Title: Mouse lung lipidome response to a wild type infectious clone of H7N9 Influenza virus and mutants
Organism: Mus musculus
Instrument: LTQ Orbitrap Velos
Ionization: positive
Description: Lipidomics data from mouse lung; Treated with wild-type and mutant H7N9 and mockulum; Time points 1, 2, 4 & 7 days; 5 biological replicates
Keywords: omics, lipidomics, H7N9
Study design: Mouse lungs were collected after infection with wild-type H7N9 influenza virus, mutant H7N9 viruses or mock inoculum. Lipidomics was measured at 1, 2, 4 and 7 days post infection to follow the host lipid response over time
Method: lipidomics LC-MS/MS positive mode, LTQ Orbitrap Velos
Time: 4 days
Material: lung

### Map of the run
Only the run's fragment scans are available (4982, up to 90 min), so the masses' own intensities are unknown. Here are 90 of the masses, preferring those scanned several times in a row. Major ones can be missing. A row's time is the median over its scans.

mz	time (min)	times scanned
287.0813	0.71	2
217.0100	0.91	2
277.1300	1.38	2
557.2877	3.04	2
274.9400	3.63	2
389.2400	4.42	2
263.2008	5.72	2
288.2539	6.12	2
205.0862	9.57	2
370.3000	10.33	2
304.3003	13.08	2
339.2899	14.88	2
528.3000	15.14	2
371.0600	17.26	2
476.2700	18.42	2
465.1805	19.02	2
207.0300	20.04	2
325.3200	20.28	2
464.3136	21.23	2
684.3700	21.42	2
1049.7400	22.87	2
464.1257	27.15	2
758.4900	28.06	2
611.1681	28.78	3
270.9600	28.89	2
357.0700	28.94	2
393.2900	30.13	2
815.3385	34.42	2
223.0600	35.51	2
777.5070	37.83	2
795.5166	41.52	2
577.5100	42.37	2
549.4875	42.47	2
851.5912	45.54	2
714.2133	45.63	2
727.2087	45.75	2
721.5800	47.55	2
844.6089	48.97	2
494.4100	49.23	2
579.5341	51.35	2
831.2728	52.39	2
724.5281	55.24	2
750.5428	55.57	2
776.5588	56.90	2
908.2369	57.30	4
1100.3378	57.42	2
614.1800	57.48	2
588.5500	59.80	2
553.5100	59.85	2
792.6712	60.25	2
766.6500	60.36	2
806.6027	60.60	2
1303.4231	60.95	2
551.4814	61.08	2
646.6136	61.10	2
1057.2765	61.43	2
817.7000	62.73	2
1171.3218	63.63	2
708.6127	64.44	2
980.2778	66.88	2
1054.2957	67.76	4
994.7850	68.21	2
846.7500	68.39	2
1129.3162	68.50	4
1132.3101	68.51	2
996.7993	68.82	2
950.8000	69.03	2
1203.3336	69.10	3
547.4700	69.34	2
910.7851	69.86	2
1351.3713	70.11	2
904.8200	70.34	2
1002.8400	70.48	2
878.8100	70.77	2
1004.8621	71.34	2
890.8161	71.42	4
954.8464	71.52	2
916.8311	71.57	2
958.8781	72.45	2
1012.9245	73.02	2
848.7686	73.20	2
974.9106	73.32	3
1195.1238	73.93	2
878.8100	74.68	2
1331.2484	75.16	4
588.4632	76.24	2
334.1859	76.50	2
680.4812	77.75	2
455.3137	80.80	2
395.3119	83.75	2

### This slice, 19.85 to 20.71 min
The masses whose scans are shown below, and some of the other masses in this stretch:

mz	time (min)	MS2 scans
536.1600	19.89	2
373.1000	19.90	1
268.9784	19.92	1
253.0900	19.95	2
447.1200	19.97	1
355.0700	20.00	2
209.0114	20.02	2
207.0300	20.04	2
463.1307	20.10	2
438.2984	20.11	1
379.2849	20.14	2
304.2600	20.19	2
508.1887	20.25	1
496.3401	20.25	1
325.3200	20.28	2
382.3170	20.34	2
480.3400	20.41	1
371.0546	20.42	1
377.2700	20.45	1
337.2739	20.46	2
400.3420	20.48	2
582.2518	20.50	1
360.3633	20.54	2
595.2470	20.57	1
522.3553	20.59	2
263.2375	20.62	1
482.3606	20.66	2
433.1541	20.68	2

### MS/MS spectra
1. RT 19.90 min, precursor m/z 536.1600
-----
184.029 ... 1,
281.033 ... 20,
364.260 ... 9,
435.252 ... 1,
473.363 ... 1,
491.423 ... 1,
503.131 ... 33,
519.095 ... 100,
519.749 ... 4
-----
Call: Reads as siloxane background ion. A better scan would help confirm this.

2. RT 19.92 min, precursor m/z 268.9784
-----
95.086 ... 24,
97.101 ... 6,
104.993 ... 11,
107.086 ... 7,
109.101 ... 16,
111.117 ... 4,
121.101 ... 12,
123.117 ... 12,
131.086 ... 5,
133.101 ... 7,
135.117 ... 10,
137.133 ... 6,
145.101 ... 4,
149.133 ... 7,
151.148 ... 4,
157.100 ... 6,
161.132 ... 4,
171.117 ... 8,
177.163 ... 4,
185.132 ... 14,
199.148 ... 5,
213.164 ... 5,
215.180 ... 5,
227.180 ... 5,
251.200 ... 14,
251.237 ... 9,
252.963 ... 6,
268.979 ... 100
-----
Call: No annotation.

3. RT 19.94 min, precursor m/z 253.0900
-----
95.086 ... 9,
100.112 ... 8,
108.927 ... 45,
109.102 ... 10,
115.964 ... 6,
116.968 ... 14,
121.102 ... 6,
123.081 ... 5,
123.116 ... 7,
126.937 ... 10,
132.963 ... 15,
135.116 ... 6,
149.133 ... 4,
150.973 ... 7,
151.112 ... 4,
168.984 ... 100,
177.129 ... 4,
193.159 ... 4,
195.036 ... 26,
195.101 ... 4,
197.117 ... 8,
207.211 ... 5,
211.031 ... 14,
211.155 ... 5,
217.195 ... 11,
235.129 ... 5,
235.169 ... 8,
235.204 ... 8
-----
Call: Fragments with one fitting formula: 135.116 C10H15+, 123.116 C9H15+, 121.102 C9H13+, 109.102 C8H13+, 95.086 C7H11+.

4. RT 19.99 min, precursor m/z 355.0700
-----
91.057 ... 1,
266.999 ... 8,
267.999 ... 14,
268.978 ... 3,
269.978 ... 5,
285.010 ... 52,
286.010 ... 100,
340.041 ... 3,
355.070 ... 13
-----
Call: Reads as siloxane background ion. A better scan would help confirm this.

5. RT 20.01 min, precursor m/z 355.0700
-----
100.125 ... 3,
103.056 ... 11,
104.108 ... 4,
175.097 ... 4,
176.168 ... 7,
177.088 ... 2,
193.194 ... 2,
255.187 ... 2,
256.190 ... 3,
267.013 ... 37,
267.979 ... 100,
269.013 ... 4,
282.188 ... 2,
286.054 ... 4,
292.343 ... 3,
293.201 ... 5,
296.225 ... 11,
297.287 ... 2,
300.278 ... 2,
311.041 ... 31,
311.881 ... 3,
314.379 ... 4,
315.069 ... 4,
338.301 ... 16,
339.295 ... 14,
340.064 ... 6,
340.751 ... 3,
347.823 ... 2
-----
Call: Reads as siloxane background ion. A better scan would help confirm this.

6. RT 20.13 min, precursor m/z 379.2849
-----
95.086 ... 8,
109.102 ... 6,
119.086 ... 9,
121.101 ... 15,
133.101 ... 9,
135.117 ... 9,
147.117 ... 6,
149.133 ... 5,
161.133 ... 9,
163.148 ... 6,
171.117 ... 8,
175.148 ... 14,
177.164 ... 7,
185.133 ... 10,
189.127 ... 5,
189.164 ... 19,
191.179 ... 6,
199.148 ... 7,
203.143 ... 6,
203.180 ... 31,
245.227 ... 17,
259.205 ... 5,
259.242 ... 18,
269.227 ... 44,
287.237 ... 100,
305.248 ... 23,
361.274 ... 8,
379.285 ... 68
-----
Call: Ion C23H39O4+, likely [M+H]+ of C23H38O4; structure open. Likely class: Glycerolipids.
Peaks: 379.285 C23H39O4+ precursor | 361.274 C23H37O3+ loss of H2O | 305.248 C20H33O2+ loss of C3H6O2 | 287.237 C20H31O+ loss of C3H8O3 | 269.227 C20H29+ | 259.242 C19H31+ | 259.205 C18H27O+ | 245.227 C18H29+ | 203.180 C15H23+ | 203.143 C14H19O+ | 199.148 C15H19+ | 191.179 C14H23+ | 189.164 C14H21+ | 189.127 C13H17O+ | 185.133 C14H17+ | 177.164 C13H21+ | 175.148 C13H19+ | 171.117 C13H15+ | 163.148 C12H19+ | 161.133 C12H17+ | 149.133 C11H17+ | 147.117 C11H15+ | 135.117 C10H15+ | 133.101 C10H13+ | 121.101 C9H13+ | 119.086 C9H11+ | 109.102 C8H13+ | 95.086 C7H11+

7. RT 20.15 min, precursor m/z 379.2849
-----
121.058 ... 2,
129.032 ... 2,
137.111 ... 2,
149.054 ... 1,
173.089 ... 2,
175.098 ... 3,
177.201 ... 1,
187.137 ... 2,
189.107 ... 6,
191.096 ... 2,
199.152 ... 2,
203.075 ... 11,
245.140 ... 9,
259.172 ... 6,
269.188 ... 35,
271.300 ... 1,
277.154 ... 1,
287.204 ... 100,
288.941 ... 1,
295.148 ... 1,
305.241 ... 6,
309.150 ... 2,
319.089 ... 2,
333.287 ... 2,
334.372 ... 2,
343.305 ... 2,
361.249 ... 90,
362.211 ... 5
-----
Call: The ion is C23H39O4+. A better scan would help confirm this. Much of the strong signal is not assigned to this ion.

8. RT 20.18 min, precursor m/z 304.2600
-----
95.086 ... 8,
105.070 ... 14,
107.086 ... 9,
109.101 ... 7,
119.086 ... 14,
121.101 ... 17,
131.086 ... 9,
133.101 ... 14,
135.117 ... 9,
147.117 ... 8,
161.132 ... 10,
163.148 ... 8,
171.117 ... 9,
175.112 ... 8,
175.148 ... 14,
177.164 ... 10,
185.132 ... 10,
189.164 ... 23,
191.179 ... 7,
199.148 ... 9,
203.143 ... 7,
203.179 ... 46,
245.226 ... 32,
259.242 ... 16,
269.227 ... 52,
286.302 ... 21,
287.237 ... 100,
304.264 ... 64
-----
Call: Fragments with one fitting formula: 109.101 C8H13+, 95.086 C7H11+.

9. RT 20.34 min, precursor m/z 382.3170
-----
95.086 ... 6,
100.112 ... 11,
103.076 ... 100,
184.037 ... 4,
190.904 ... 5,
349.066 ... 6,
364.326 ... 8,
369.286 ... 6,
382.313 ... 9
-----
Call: Fragments with one fitting formula: 103.076 C5H11O2+, 100.112 C6H14N+, 95.086 C7H11+.

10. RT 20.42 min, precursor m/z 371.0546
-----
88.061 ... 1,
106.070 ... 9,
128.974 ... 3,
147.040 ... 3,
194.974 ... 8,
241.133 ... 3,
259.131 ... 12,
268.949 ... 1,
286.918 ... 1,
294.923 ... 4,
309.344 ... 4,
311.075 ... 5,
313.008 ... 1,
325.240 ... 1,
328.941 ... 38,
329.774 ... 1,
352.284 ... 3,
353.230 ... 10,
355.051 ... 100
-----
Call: Reads as metal adduct ion. A better scan would help confirm this.

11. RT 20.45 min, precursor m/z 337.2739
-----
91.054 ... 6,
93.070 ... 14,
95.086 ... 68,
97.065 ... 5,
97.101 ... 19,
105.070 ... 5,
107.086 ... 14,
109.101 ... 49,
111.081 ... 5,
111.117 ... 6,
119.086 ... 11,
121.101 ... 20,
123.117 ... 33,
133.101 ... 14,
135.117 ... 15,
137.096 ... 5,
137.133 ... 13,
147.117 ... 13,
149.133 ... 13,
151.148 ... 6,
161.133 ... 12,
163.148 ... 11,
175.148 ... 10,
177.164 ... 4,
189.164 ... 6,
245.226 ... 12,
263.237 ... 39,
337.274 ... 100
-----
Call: Probably MG 18:2, C21H38O4, as [M+H-H2O]+.
Peaks: 337.274 C21H37O3+ precursor | 263.237 C18H31O+ loss of C3H6O2 | 245.226 C18H29+ loss of C3H8O3 | 189.164 C14H21+ | 177.164 C13H21+ | 175.148 C13H19+ | 163.148 C12H19+ | 161.133 C12H17+ | 151.148 C11H19+ | 149.133 C11H17+ | 147.117 C11H15+ | 137.133 C10H17+ | 137.096 C9H13O+ | 135.117 C10H15+ | 133.101 C10H13+ | 123.117 C9H15+ | 121.101 C9H13+ | 119.086 C9H11+ | 111.117 C8H15+ | 111.081 C7H11O+ | 109.101 C8H13+ | 107.086 C8H11+ | 105.070 C8H9+ | 97.101 C7H13+ | 97.065 C6H9O+ | 95.086 C7H11+ | 93.070 C7H9+ | 91.054 C7H7+

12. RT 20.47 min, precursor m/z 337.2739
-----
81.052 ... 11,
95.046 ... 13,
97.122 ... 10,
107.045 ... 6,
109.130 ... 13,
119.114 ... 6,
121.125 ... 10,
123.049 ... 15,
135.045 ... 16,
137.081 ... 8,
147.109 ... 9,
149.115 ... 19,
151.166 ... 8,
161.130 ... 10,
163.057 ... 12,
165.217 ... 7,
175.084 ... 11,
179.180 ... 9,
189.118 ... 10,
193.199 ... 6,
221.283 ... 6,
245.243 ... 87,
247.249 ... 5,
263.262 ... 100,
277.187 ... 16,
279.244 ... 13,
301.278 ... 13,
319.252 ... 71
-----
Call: The ion is C21H37O3+. A better scan would help confirm this. Much of the strong signal is not assigned to this ion.

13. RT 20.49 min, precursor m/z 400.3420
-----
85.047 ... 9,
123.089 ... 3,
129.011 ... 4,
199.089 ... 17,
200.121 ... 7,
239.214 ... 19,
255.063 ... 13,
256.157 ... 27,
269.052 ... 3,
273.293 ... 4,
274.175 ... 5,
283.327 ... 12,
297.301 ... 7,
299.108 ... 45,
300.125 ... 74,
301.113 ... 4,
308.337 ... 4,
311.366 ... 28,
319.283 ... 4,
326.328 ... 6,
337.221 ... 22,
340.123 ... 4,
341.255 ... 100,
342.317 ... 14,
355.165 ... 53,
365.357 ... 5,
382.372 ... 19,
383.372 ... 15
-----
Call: The ion is C23H46NO4+. Much of the strong signal is not assigned to this ion.

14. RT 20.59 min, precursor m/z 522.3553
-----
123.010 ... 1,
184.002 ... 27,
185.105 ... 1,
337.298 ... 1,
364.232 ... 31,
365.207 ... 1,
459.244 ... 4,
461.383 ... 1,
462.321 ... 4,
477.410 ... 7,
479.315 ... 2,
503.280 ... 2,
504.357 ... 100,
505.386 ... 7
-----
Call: The ion is C26H53NO7P+. A better scan would help confirm this. Much of the strong signal is not assigned to this ion.

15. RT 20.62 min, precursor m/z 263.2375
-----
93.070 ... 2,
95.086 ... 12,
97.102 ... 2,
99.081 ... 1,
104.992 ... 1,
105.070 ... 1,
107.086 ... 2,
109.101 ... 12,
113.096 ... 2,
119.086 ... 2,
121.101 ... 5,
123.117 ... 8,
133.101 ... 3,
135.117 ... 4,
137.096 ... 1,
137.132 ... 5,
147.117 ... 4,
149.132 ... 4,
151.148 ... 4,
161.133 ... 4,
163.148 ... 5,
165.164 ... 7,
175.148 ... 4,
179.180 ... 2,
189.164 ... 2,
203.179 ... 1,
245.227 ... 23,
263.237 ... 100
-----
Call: The ion is C18H31O+. Likely class: Fatty Acyls.
Peaks: 263.237 C18H31O+ precursor | 245.227 C18H29+ loss of H2O | 203.179 C15H23+ loss of C3H8O | 189.164 C14H21+ loss of C4H10O | 179.180 C13H23+ loss of C5H8O | 175.148 C13H19+ loss of C5H12O | 165.164 C12H21+ loss of C6H10O | 163.148 C12H19+ | 161.133 C12H17+ | 151.148 C11H19+ | 149.132 C11H17+ | 147.117 C11H15+ | 137.132 C10H17+ | 137.096 C9H13O+ | 135.117 C10H15+ | 133.101 C10H13+ | 123.117 C9H15+ | 121.101 C9H13+ | 119.086 C9H11+ | 113.096 C7H13O+ | 109.101 C8H13+ | 107.086 C8H11+ | 105.070 C8H9+ | 99.081 C6H11O+ | 97.102 C7H13+ | 95.086 C7H11+ | 93.070 C7H9+

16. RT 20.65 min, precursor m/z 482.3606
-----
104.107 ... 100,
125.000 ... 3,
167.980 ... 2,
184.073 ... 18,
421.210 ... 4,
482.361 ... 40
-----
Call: Tentatively the lipid LPC O-16:0 (C24H52NO6P, [M+H]+). A better scan would help confirm this.
Peaks: 482.361 C24H53NO6P+ precursor | 184.073 C5H15NO4P+ | 104.107 C5H14NO+

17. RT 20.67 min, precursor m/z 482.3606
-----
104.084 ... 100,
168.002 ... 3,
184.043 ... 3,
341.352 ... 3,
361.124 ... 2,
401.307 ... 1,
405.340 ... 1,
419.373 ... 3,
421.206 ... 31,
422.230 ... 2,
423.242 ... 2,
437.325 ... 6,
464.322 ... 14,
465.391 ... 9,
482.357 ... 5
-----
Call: The ion is C24H53NO6P+. Likely class: Glycerophospholipids. A better scan would help confirm this.

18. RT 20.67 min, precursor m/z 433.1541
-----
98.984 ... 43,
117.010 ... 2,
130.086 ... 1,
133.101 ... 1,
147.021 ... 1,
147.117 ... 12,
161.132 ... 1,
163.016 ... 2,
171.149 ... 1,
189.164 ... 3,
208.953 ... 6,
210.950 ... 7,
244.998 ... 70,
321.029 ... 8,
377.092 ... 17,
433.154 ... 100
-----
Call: Losses from the precursor: C4H8 to 377.092. Fragments with one fitting formula: 147.117 C11H15+.

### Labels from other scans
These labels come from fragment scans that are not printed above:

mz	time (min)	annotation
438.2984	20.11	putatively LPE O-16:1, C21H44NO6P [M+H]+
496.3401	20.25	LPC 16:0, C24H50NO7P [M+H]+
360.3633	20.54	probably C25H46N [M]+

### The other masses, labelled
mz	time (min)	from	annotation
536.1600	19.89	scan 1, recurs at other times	probably a siloxane background ion (perhaps background, or a peak's tail)
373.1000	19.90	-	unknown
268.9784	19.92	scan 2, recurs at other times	unknown (perhaps background, or a peak's tail)
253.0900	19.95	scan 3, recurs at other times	unknown (perhaps background, or a peak's tail)
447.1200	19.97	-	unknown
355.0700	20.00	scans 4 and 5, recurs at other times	probably a siloxane background ion (perhaps background, or a peak's tail)
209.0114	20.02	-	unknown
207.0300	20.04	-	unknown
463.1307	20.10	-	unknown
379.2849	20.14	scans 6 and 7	probably C23H38O4 [M+H]+
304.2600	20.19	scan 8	unknown
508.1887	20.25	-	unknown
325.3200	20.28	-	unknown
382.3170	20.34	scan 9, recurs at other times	unknown (perhaps background, or a peak's tail)
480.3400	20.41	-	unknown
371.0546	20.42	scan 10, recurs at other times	probably a metal adduct ion (perhaps background, or a peak's tail)
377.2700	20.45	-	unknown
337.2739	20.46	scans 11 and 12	likely MG 18:2, C21H38O4 [M+H-H2O]+
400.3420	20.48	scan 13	probably C23H46NO4+ (the spectrum may be mixed)
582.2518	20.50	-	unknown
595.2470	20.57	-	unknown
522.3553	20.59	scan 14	probably C26H53NO7P+ (the spectrum may be mixed)
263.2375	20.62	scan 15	C18H31O+
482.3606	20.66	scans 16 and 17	tentatively LPC O-16:0, C24H52NO6P [M+H]+
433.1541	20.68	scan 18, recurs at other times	unknown (perhaps background, or a peak's tail)